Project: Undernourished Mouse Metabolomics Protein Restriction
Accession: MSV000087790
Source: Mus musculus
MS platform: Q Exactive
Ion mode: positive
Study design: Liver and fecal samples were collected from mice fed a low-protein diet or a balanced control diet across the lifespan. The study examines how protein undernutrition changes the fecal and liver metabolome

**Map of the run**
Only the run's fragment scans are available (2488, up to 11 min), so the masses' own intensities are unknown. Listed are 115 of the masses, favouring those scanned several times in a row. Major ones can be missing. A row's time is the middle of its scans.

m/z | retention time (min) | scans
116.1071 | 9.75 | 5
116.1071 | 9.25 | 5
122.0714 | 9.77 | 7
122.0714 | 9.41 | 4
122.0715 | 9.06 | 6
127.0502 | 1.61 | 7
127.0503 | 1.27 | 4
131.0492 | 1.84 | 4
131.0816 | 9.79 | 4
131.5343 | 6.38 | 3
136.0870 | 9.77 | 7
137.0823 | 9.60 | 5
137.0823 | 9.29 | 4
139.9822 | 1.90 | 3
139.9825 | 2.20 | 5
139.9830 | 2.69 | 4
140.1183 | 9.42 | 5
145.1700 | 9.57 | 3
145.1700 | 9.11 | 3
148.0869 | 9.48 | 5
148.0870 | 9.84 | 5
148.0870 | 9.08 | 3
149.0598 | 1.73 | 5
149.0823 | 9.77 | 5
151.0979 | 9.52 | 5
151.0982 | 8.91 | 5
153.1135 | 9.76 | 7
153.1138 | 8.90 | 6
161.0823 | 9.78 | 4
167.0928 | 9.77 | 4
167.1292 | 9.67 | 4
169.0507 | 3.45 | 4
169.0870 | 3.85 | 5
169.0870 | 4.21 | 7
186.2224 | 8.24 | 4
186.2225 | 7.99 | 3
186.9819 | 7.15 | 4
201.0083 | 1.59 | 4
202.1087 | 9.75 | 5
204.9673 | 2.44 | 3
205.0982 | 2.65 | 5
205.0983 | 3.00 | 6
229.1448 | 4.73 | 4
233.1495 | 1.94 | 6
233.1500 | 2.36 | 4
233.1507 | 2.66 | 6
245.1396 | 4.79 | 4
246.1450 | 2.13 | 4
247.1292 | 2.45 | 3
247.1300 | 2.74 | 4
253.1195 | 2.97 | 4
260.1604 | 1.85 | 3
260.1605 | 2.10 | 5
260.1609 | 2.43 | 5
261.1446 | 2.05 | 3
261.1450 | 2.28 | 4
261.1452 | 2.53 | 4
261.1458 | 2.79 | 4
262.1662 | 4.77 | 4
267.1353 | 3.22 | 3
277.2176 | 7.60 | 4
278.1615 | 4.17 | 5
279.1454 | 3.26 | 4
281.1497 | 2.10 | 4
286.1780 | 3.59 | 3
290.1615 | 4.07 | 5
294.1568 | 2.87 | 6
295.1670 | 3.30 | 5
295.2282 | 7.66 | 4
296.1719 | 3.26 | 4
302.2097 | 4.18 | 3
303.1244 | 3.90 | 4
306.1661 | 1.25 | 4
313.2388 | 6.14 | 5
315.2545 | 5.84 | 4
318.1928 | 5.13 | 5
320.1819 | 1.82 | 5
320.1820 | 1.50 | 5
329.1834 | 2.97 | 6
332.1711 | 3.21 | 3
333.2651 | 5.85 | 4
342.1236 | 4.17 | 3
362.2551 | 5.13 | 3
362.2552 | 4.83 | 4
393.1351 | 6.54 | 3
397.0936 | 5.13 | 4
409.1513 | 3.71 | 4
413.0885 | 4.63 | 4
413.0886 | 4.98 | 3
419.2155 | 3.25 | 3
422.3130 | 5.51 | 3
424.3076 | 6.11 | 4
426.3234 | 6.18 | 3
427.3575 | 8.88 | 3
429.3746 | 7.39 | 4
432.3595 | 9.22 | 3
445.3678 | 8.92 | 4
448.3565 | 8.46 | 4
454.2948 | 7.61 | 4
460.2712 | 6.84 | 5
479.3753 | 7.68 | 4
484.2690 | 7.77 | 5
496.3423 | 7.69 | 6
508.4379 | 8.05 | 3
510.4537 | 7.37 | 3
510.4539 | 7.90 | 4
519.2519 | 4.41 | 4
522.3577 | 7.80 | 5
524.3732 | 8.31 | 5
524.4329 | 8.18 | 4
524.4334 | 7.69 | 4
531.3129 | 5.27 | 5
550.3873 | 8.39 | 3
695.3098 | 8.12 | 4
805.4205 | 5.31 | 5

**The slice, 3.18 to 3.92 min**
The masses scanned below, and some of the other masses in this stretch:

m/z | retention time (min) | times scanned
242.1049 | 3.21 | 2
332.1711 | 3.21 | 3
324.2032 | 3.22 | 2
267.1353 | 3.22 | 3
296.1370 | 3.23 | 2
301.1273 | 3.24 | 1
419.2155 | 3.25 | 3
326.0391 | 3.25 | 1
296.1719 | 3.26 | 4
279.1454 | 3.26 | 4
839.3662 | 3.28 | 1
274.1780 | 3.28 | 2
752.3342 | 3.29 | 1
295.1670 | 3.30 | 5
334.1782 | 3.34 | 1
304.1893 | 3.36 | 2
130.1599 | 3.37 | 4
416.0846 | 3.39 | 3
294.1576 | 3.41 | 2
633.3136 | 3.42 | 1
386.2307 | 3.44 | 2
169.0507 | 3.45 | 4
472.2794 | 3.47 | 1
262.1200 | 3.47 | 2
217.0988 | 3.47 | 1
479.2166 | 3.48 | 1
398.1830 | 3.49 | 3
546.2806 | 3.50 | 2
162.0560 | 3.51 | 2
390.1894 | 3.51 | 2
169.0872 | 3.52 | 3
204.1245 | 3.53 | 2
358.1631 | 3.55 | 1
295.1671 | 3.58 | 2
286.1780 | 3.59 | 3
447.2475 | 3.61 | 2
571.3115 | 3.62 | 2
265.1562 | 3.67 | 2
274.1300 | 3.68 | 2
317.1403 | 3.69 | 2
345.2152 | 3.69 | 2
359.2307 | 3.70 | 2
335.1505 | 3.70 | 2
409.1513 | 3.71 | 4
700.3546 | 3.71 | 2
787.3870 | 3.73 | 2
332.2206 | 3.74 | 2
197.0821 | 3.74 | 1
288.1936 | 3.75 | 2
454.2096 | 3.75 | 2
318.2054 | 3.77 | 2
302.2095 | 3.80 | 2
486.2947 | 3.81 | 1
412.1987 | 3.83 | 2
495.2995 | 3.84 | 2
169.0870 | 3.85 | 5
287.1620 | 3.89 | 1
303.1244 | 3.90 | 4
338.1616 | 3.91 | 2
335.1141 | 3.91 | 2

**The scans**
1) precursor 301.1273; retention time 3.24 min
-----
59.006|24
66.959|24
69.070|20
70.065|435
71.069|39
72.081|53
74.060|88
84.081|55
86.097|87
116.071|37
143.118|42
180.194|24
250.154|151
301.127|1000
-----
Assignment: Fragments with one fitting formula: 116.071 C5H10NO2+, 86.097 C5H12N+, 84.081 C5H10N+, 74.060 C3H8NO+, 72.081 C4H10N+, 70.065 C4H8N+. Commonly read as 86.097 (leucine or isoleucine immonium), 70.065 (proline immonium), though other structures fit. Formula: undetermined. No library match.

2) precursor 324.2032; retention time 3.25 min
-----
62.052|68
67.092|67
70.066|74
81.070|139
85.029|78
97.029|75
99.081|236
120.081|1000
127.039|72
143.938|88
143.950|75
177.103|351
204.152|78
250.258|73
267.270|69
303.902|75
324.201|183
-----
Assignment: Fragments with one fitting formula: 120.081 C8H10N+, 85.029 C4H5O2+, 81.070 C6H9+, 70.066 C4H8N+. Commonly read as 120.081 (phenylalanine immonium), though other structures fit. Formula: undetermined. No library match.

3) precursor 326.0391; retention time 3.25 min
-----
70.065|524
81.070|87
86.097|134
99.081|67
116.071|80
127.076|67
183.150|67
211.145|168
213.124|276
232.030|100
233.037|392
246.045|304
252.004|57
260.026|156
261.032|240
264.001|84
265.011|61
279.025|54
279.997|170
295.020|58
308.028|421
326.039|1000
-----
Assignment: [M+H]+ of C11H11N5O3S2; best candidate, uncertain: Urothion, CSc1c(C(O)CO)sc2nc3nc(N)[nH]c(=O)c3nc12.
Annotated peaks: 326.039 precursor | 308.028 C11H10N5O2S2+ (loss of H2O) | 295.020 C10H9N5O2S2+• | 279.997 C9H6N5O2S2+ (loss of C2H6O) | 279.025 C10H9N5OS2+• | 264.001 C9H6N5OS2+ (loss of C2H6O2) | 261.032 C10H7N5O2S+• | 260.026 C10H6N5O2S+ | 252.004 C10H8N2O2S2+• | 246.045 C10H8N5OS+ (loss of CH4O2S) | 233.037 C9H7N5OS+• | 232.030 C9H6N5OS+ (loss of C2H6O2S) | 81.070 C6H9+ | 70.065 C4H8N+
Possible structures for C11H11N5O3S2 [M+H]+ (probability): Urothion, CSc1c(C(O)CO)sc2nc3nc(N)[nH]c(=O)c3nc12, p=0.69 | not listed, p=0.31

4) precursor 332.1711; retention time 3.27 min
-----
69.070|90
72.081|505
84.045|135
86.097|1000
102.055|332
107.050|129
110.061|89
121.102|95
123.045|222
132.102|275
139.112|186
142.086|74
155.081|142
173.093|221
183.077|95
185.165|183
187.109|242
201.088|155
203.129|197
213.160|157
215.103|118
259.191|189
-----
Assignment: Best ion formula, uncertain: C15H26NO7+.
Annotated peaks: 203.129 C10H19O4+ | 142.086 C7H12NO2+ | 139.112 C9H15O+ | 132.102 C6H14NO2+ | 123.045 C7H7O2+ | 121.102 C9H13+ | 110.061 C6H8NO+ | 107.050 C7H7O+ | 102.055 C4H8NO2+ | 86.097 C5H12N+ | 84.045 C4H6NO+ | 72.081 C4H10N+ | 69.070 C5H9+
Possible structures for C15H25NO7 [M+H]+ (probability): O=C(O)CCCCCCCCC(=O)NC(CCC(=O)O)C(=O)O (in silico), p=0.20 | not listed, p=0.80

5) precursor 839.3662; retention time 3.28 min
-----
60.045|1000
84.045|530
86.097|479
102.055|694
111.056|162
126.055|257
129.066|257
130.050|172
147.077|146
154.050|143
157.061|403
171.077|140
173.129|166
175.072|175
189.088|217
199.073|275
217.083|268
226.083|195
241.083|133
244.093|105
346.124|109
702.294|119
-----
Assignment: Fragments with one fitting formula: 171.077 C7H11N2O3+, 157.061 C6H9N2O3+, 147.077 C5H11N2O3+, 130.050 C5H8NO3+, 129.066 C5H9N2O2+, 126.055 C6H8NO2+, 111.056 C5H7N2O+, 102.055 C4H8NO2+, 86.097 C5H12N+, 84.045 C4H6NO+, 60.045 C2H6NO+. Commonly read as 86.097 (leucine or isoleucine immonium), 84.045 (glutamate or glutamine fragment), though other structures fit. Formula: undetermined. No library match.

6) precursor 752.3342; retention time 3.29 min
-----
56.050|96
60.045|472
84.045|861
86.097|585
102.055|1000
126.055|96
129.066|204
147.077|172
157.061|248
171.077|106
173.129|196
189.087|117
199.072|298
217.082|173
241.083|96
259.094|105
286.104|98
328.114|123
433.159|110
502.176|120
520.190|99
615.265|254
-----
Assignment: Best ion formula, uncertain: C29H50N7O16+.
Annotated peaks: 241.083 C10H13N2O5+ | 217.082 C8H13N2O5+ | 199.072 C8H11N2O4+ | 189.087 C7H13N2O4+ | 173.129 C8H17N2O2+ | 171.077 C7H11N2O3+ | 157.061 C6H9N2O3+ | 147.077 C5H11N2O3+ | 129.066 C5H9N2O2+ | 126.055 C6H8NO2+ | 102.055 C4H8NO2+ | 86.097 C5H12N+ | 84.045 C4H6NO+ | 60.045 C2H6NO+ | 56.050 C3H6N+

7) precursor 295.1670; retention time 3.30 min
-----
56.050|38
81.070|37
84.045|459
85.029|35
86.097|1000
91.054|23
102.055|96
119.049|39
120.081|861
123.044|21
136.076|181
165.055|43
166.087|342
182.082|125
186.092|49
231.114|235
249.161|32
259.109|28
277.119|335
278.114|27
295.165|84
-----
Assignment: Likely formula C15H22N2O4 ([M+H]+, ion C15H23N2O4+). Class: Carboxylic acids and derivatives.
Annotated peaks: 295.165 precursor | 231.114 C13H15N2O2+ | 186.092 C12H12NO+ | 182.082 C9H12NO3+ | 166.087 C9H12NO2+ | 165.055 C9H9O3+ | 136.076 C8H10NO+ | 120.081 C8H10N+ | 102.055 C4H8NO2+ | 86.097 C5H12N+ | 84.045 C4H6NO+
Possible structures for C15H22N2O4 [M+H]+ (probability): H-Leu-Tyr-OH, CC(C)CC(N)C(=O)NC(Cc1ccc(O)cc1)C(=O)O, p=0.19 | Ile-Tyr, CCC(C)C(N)C(=O)NC(Cc1ccc(O)cc1)C(=O)O, p=0.06 | not listed, p=0.75

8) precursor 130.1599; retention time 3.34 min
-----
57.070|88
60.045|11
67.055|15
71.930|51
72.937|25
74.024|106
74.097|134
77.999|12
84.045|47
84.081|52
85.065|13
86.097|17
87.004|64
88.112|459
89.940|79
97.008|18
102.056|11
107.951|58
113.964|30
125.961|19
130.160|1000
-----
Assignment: Best ion formula, uncertain: C8H20N+. Class: Organonitrogen compounds.
Annotated peaks: 130.160 precursor | 88.112 C5H14N+ (loss of C3H6) | 74.097 C4H12N+ (loss of C4H8) | 57.070 C4H9+ (loss of C4H11N)

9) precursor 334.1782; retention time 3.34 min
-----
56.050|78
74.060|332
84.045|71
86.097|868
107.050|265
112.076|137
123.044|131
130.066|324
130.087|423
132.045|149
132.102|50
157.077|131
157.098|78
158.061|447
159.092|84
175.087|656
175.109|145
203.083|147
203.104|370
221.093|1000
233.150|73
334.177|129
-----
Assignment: Likely formula C17H23N3O4 ([M+H]+, ion C17H24N3O4+).
Annotated peaks: 334.177 precursor | 221.093 C11H13N2O3+ | 203.104 C8H15N2O4+ | 203.083 C11H11N2O2+ | 175.109 C7H15N2O3+ | 175.087 C10H11N2O+ | 159.092 C10H11N2+ | 158.061 C10H8NO+ | 157.098 C7H13N2O2+ | 157.077 C10H9N2+ | 132.102 C6H14NO2+ | 132.045 C8H6NO+ | 130.087 C6H12NO2+ | 130.066 C9H8N+ | 123.044 C7H7O2+ | 112.076 C6H10NO+ | 107.050 C7H7O+ | 86.097 C5H12N+ | 84.045 C4H6NO+ | 74.060 C3H8NO+ | 56.050 C3H6N+
Possible structures for C17H23N3O4 [M+H]+ (probability): CC(C)CC(NC(=O)C(N)CC1C(=O)Nc2ccccc21)C(=O)O, p=0.14 | CC(C)CC(N)C(=O)NC(CC1C(=O)Nc2ccccc21)C(=O)O (in silico), p=0.07 | not listed, p=0.79

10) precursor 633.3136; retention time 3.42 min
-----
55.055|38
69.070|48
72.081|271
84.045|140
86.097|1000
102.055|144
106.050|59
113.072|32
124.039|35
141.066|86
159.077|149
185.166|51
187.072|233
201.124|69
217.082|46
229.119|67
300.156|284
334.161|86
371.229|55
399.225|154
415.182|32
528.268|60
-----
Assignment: Likely formula C26H44N6O12 ([M+H]+, ion C26H45N6O12+). Class: Carboxylic acids and derivatives.
Annotated peaks: 528.268 C23H38N5O9+ | 300.156 C13H22N3O5+ | 229.119 C10H17N2O4+ | 217.082 C8H13N2O5+ | 201.124 C9H17N2O3+ | 187.072 C7H11N2O4+ | 185.166 C10H21N2O+ | 159.077 C6H11N2O3+ | 141.066 C6H9N2O2+ | 106.050 C3H8NO3+ | 102.055 C4H8NO2+ | 86.097 C5H12N+ | 84.045 C4H6NO+ | 72.081 C4H10N+ | 69.070 C5H9+
Possible structures for C26H44N6O12 [M+H]+ (probability): CCC(C)C(NC(=O)C(CCC(=O)O)NC(=O)CN)C(=O)NC(C(=O)NC(CCC(=O)O)C(=O)NC(CO)C(=O)O)C(C)C (in silico), p=0.15 | not listed, p=0.85

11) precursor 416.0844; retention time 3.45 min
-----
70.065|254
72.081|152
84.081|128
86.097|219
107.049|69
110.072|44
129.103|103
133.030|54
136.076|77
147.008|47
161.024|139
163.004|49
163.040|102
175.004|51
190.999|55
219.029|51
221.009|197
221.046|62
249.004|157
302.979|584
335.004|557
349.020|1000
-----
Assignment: Precursor ion composition C16H18NO12+; no structure assigned.
Annotated peaks: 349.020 C15H9O10+ | 221.046 C11H9O5+ | 219.029 C11H7O5+ | 163.040 C9H7O3+ | 161.024 C9H5O3+ | 136.076 C8H10NO+ | 133.030 C8H5O2+ | 107.049 C7H7O+ | 86.097 C5H12N+ | 84.081 C5H10N+ | 72.081 C4H10N+ | 70.065 C4H8N+

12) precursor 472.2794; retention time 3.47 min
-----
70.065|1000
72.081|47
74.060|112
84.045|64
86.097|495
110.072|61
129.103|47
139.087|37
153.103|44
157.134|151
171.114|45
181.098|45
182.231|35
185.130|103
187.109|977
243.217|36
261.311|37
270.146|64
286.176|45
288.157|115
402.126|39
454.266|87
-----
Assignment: Likely formula C21H37N5O7 ([M+H]+, ion C21H38N5O7+). Class: Polypeptides.
Annotated peaks: 454.266 C21H36N5O6+ (loss of H2O) | 288.157 C12H22N3O5+ | 286.176 C13H24N3O4+ | 270.146 C12H20N3O4+ | 187.109 C8H15N2O3+ | 185.130 C9H17N2O2+ | 181.098 C9H13N2O2+ | 171.114 C8H15N2O2+ | 157.134 C8H17N2O+ | 153.103 C8H13N2O+ | 129.103 C6H13N2O+ | 110.072 C5H8N3+ | 86.097 C5H12N+ | 84.045 C4H6NO+ | 74.060 C3H8NO+ | 72.081 C4H10N+ | 70.065 C4H8N+

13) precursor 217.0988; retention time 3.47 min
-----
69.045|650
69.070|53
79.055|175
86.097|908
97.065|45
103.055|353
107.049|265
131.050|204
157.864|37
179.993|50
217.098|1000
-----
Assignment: Likely formula C12H12N2O2 ([M+H]+, ion C12H13N2O2+).
Annotated peaks: 217.098 precursor | 131.050 C9H7O+ (loss of C3H6N2O) | 107.049 C7H7O+ | 103.055 C8H7+ | 97.065 C6H9O+ | 79.055 C6H7+ | 69.070 C5H9+ | 69.045 C3H5N2+
Possible structures for C12H12N2O2 [M+H]+ (probability): 2-imidazol-1-yl-3-phenylpropanoic acid, O=C(O)C(Cc1ccccc1)n1ccnc1, p=0.30 | not listed, p=0.70

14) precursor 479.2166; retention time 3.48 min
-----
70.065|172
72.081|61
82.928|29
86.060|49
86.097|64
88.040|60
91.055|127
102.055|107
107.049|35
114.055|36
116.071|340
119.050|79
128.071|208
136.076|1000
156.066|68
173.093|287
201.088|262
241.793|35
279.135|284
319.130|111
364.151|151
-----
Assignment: Likely formula C22H30N4O8 ([M+H]+, ion C22H31N4O8+).
Annotated peaks: 364.151 C17H22N3O6+ | 319.130 C16H19N2O5+ | 279.135 C14H19N2O4+ | 201.088 C8H13N2O4+ | 173.093 C7H13N2O3+ | 156.066 C7H10NO3+ | 136.076 C8H10NO+ | 128.071 C6H10NO2+ | 119.050 C8H7O+ | 116.071 C5H10NO2+ | 102.055 C4H8NO2+ | 91.055 C7H7+ | 88.040 C3H6NO2+ | 86.097 C5H12N+ | 86.060 C4H8NO+ | 72.081 C4H10N+ | 70.065 C4H8N+

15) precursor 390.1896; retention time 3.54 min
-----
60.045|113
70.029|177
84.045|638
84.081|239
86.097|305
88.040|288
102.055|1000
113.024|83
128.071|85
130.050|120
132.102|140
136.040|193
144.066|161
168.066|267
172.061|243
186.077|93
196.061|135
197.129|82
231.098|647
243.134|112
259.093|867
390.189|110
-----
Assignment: Likely formula C16H27N3O8 ([M+H]+, ion C16H28N3O8+).
Annotated peaks: 390.189 precursor | 259.093 C10H15N2O6+ | 243.134 C11H19N2O4+ | 231.098 C9H15N2O5+ | 197.129 C10H17N2O2+ | 196.061 C9H10NO4+ | 186.077 C8H12NO4+ | 172.061 C7H10NO4+ | 168.066 C8H10NO3+ | 144.066 C6H10NO3+ | 136.040 C7H6NO2+ | 132.102 C6H14NO2+ | 130.050 C5H8NO3+ | 128.071 C6H10NO2+ | 113.024 C5H5O3+ | 102.055 C4H8NO2+ | 88.040 C3H6NO2+ | 86.097 C5H12N+ | 84.081 C5H10N+ | 84.045 C4H6NO+ | 70.029 C3H4NO+ | 60.045 C2H6NO+

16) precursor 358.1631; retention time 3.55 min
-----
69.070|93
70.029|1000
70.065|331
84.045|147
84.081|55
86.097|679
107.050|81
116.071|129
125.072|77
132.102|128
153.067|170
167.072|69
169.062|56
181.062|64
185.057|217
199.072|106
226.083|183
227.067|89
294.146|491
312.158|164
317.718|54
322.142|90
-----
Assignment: The ion is C15H24N3O7+.
Annotated peaks: 322.142 C15H20N3O5+ (loss of 2 H2O) | 312.158 C14H22N3O5+ (loss of CH2O2) | 294.146 C14H20N3O4+ (loss of CH2O2 + H2O) | 227.067 C9H11N2O5+ | 226.083 C9H12N3O4+ | 199.072 C8H11N2O4+ | 185.057 C7H9N2O4+ | 181.062 C8H9N2O3+ | 169.062 C7H9N2O3+ | 167.072 C9H11O3+ | 153.067 C7H9N2O2+ | 132.102 C6H14NO2+ | 125.072 C6H9N2O+ | 116.071 C5H10NO2+ | 107.050 C7H7O+ | 86.097 C5H12N+ | 84.081 C5H10N+ | 84.045 C4H6NO+ | 70.065 C4H8N+ | 70.029 C3H4NO+ | 69.070 C5H9+

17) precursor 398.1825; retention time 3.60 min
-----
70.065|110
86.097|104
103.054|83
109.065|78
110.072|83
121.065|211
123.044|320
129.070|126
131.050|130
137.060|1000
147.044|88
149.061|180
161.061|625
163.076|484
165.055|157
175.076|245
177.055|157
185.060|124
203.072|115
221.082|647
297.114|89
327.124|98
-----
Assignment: Likely formula C19H24O8 ([M+NH4]+, ion C19H28NO8+).
Annotated peaks: 327.124 C19H19O5+ | 297.114 C18H17O4+ | 221.082 C12H13O4+ | 203.072 C12H11O3+ | 185.060 C12H9O2+ | 177.055 C10H9O3+ | 175.076 C11H11O2+ | 165.055 C9H9O3+ | 163.076 C10H11O2+ | 161.061 C10H9O2+ | 149.061 C9H9O2+ | 147.044 C9H7O2+ | 137.060 C8H9O2+ | 131.050 C9H7O+ | 129.070 C10H9+ | 123.044 C7H7O2+ | 121.065 C8H9O+ | 109.065 C7H9O+ | 103.054 C8H7+

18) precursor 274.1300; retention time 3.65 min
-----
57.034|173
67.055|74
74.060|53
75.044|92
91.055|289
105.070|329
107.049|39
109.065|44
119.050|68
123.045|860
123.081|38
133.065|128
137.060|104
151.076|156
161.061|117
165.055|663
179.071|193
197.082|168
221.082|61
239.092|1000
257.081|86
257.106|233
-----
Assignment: The ion is C12H20NO6+.
Annotated peaks: 239.092 C12H15O5+ (loss of H2O + NH3) | 221.082 C12H13O4+ (loss of 2 H2O + NH3) | 197.082 C10H13O4+ (loss of C2H7NO2) | 179.071 C10H11O3+ | 165.055 C9H9O3+ | 161.061 C10H9O2+ | 151.076 C9H11O2+ | 137.060 C8H9O2+ | 133.065 C9H9O+ | 123.045 C7H7O2+ | 119.050 C8H7O+ | 109.065 C7H9O+ | 105.070 C8H9+ | 91.055 C7H7+ | 75.044 C3H7O2+ | 67.055 C5H7+ | 57.034 C3H5O+

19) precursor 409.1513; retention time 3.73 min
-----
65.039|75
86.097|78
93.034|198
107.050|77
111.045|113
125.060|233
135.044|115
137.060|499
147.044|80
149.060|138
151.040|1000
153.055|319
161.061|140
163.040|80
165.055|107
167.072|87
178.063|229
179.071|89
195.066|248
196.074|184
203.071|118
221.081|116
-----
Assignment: Likely formula C20H24O9 ([M+H]+, ion C20H25O9+).
Annotated peaks: 221.081 C12H13O4+ | 203.071 C12H11O3+ | 196.074 C10H12O4+• | 195.066 C10H11O4+ | 179.071 C10H11O3+ | 178.063 C10H10O3+• | 167.072 C9H11O3+ | 165.055 C9H9O3+ | 163.040 C9H7O3+ | 161.061 C10H9O2+ | 153.055 C8H9O3+ | 151.040 C8H7O3+ | 149.060 C9H9O2+ | 147.044 C9H7O2+ | 137.060 C8H9O2+ | 135.044 C8H7O2+ | 125.060 C7H9O2+ | 111.045 C6H7O2+ | 107.050 C7H7O+ | 93.034 C6H5O+ | 65.039 C5H5+
Possible structures for C20H24O9 [M+H]+ (probability): COc1cc(C(=O)C(CO)Oc2ccc(C(O)C(O)CO)cc2OC)ccc1O (in silico), p=0.14 | not listed, p=0.86

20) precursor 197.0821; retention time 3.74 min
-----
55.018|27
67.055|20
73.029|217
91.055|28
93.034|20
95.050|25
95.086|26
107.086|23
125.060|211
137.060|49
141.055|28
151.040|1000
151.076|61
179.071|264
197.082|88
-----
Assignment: [M+H]+ of C10H12O4; best candidate, uncertain: beta-Hydroxypropiovanillone, COc1cc(C(=O)CCO)ccc1O. Class: Organooxygen compounds.
Annotated peaks: 197.082 precursor | 179.071 C10H11O3+ (loss of H2O) | 151.076 C9H11O2+ (loss of CH2O2) | 151.040 C8H7O3+ (loss of C2H6O) | 137.060 C8H9O2+ (loss of C2H4O2) | 125.060 C7H9O2+ (loss of C3H4O2) | 73.029 C3H5O2+
Possible structures for C10H12O4 [M+H]+ (probability): beta-Hydroxypropiovanillone, COc1cc(C(=O)CCO)ccc1O, p=0.57 | 3-hydroxy-1-(3-hydroxy-4-methoxyphenyl)propan-1-one, COc1ccc(C(=O)CCO)cc1O, p=0.03 | not listed, p=0.40

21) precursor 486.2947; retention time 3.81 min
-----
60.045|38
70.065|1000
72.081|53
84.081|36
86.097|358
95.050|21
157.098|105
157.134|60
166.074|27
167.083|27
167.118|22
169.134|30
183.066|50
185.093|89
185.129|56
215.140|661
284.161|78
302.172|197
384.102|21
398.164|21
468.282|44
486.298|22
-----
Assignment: Likely formula C22H39N5O7 ([M+H]+, ion C22H40N5O7+). Class: Polypeptides.
Annotated peaks: 486.298 precursor | 468.282 C22H38N5O6+ (loss of H2O) | 302.172 C13H24N3O5+ | 284.161 C13H22N3O4+ | 215.140 C10H19N2O3+ | 185.129 C9H17N2O2+ | 185.093 C8H13N2O3+ | 183.066 C9H11O4+ | 157.134 C8H17N2O+ | 157.098 C7H13N2O2+ | 86.097 C5H12N+ | 72.081 C4H10N+ | 70.065 C4H8N+
Possible structures for C22H39N5O7 [M+H]+ (probability): CC(C)CC(NC(=O)C(C)N)C(=O)NC(CO)C(=O)N1CCCC1C(=O)NC(C(=O)O)C(C)C (in silico), p=0.06 | CC(C)CC(N)C(=O)NC(C)C(=O)NC(CO)C(=O)N1CCCC1C(=O)NC(C(=O)O)C(C)C (in silico), p=0.06 | not listed, p=0.88

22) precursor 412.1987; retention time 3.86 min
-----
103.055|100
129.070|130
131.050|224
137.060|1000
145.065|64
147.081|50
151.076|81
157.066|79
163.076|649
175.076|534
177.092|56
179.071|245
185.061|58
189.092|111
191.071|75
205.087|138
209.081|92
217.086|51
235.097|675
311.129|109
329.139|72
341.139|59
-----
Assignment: Likely formula C20H26O8 ([M+NH4]+, ion C20H30NO8+).
Annotated peaks: 341.139 C20H21O5+ | 329.139 C19H21O5+ | 311.129 C19H19O4+ | 235.097 C13H15O4+ | 217.086 C13H13O3+ | 209.081 C11H13O4+ | 205.087 C12H13O3+ | 191.071 C11H11O3+ | 189.092 C12H13O2+ | 185.061 C12H9O2+ | 179.071 C10H11O3+ | 177.092 C11H13O2+ | 175.076 C11H11O2+ | 163.076 C10H11O2+ | 157.066 C11H9O+ | 151.076 C9H11O2+ | 147.081 C10H11O+ | 145.065 C10H9O+ | 137.060 C8H9O2+ | 131.050 C9H7O+ | 129.070 C10H9+ | 103.055 C8H7+

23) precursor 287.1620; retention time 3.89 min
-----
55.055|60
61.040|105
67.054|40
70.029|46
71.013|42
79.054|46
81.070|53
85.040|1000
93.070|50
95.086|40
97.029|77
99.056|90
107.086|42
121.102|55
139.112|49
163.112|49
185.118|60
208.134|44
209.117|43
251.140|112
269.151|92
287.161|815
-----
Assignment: Best ion formula, uncertain: C13H23N2O5+.
Annotated peaks: 287.161 precursor | 269.151 C13H21N2O4+ (loss of H2O) | 251.140 C13H19N2O3+ (loss of 2 H2O) | 209.117 C12H17O3+ (loss of CH6N2O2) | 208.134 C12H18NO2+ (loss of CH5NO3) | 185.118 C10H17O3+ | 163.112 C11H15O+ | 139.112 C9H15O+ | 121.102 C9H13+ | 107.086 C8H11+ | 99.056 C4H7N2O+ | 97.029 C5H5O2+ | 93.070 C7H9+ | 85.040 C3H5N2O+ | 81.070 C6H9+ | 79.054 C6H7+ | 71.013 C3H3O2+ | 70.029 C3H4NO+ | 55.055 C4H7+

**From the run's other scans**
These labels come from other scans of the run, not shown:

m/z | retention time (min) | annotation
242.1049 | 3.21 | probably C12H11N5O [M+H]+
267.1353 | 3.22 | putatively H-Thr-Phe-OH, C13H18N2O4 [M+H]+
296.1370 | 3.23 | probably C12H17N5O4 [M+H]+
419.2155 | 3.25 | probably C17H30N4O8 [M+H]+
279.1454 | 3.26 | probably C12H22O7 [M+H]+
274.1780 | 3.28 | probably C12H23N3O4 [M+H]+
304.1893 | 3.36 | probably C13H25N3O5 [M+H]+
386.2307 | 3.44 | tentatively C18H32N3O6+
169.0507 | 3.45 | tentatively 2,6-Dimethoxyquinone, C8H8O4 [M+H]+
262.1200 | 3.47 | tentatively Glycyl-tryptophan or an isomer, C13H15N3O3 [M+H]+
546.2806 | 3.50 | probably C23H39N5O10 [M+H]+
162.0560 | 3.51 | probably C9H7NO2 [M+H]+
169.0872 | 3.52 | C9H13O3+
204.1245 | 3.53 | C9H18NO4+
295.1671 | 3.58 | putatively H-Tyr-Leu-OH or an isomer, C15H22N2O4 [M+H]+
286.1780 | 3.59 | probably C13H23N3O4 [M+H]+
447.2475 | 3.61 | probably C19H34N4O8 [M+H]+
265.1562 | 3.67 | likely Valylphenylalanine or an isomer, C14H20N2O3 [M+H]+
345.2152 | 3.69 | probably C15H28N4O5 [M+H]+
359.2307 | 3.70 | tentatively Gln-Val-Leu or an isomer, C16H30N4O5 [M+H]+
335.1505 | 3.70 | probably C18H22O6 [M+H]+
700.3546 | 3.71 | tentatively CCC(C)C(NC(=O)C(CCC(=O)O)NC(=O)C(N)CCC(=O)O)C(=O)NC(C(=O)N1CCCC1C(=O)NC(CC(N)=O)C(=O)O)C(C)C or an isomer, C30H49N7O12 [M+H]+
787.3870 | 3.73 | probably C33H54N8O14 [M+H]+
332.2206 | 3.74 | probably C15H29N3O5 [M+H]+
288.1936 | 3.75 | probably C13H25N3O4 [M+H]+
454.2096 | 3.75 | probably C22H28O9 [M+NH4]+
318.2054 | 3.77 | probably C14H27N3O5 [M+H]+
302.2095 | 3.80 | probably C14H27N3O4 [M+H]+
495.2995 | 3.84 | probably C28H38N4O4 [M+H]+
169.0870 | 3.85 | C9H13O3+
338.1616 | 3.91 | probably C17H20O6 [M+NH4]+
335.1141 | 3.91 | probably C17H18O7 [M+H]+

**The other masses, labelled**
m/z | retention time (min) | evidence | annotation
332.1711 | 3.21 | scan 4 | tentatively C15H26NO7+
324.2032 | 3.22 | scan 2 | unlabelled
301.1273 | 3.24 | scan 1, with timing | probably [M+Na]+ of the molecule that gives 279.1454 (C12H22O7)
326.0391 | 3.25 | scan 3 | tentatively Urothion, C11H11N5O3S2 [M+H]+
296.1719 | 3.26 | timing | probably [M+NH4]+ of the molecule that gives 279.1454 (C12H22O7)
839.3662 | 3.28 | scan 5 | unlabelled
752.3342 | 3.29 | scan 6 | tentatively C29H50N7O16+
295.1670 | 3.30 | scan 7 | probably C15H22N2O4 [M+H]+
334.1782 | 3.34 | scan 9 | probably C17H23N3O4 [M+H]+
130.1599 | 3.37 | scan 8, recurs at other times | tentatively C8H20N+ (perhaps background, or a peak's tail)
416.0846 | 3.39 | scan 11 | C16H18NO12+
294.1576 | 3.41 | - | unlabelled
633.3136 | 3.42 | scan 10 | probably C26H44N6O12 [M+H]+
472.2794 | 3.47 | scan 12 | probably C21H37N5O7 [M+H]+
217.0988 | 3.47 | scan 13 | probably C12H12N2O2 [M+H]+
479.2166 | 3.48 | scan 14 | probably C22H30N4O8 [M+H]+
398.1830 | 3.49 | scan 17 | probably C19H24O8 [M+NH4]+
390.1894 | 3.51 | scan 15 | probably C16H27N3O8 [M+H]+
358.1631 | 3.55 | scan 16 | C15H24N3O7+
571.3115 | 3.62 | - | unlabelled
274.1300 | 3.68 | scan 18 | C12H20NO6+
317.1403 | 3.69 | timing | probably [M+H-H2O]+ of the molecule that gives 335.1505 (C18H22O6)
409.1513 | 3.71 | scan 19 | probably C20H24O9 [M+H]+
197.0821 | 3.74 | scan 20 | tentatively beta-Hydroxypropiovanillone, C10H12O4 [M+H]+
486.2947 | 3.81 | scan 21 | probably C22H39N5O7 [M+H]+
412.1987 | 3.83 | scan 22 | probably C20H26O8 [M+NH4]+
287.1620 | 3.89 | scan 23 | tentatively C13H23N2O5+
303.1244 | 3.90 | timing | probably [M+H-H2O]+ of the molecule that gives 338.1616 (C17H20O6)

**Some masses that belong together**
- At 3.26 min, 3 masses probably come from one molecule, C12H22O7: 279.1454 [M+H]+, 301.1273 [M+Na]+ and 296.1719 [M+NH4]+.
- At 3.70 min, 2 masses probably come from one molecule, C18H22O6: 335.1505 [M+H]+ and 317.1403 [M+H-H2O]+.
- At 3.91 min, 2 masses probably come from one molecule, C17H20O6: 338.1616 [M+NH4]+ and 303.1244 [M+H-H2O]+.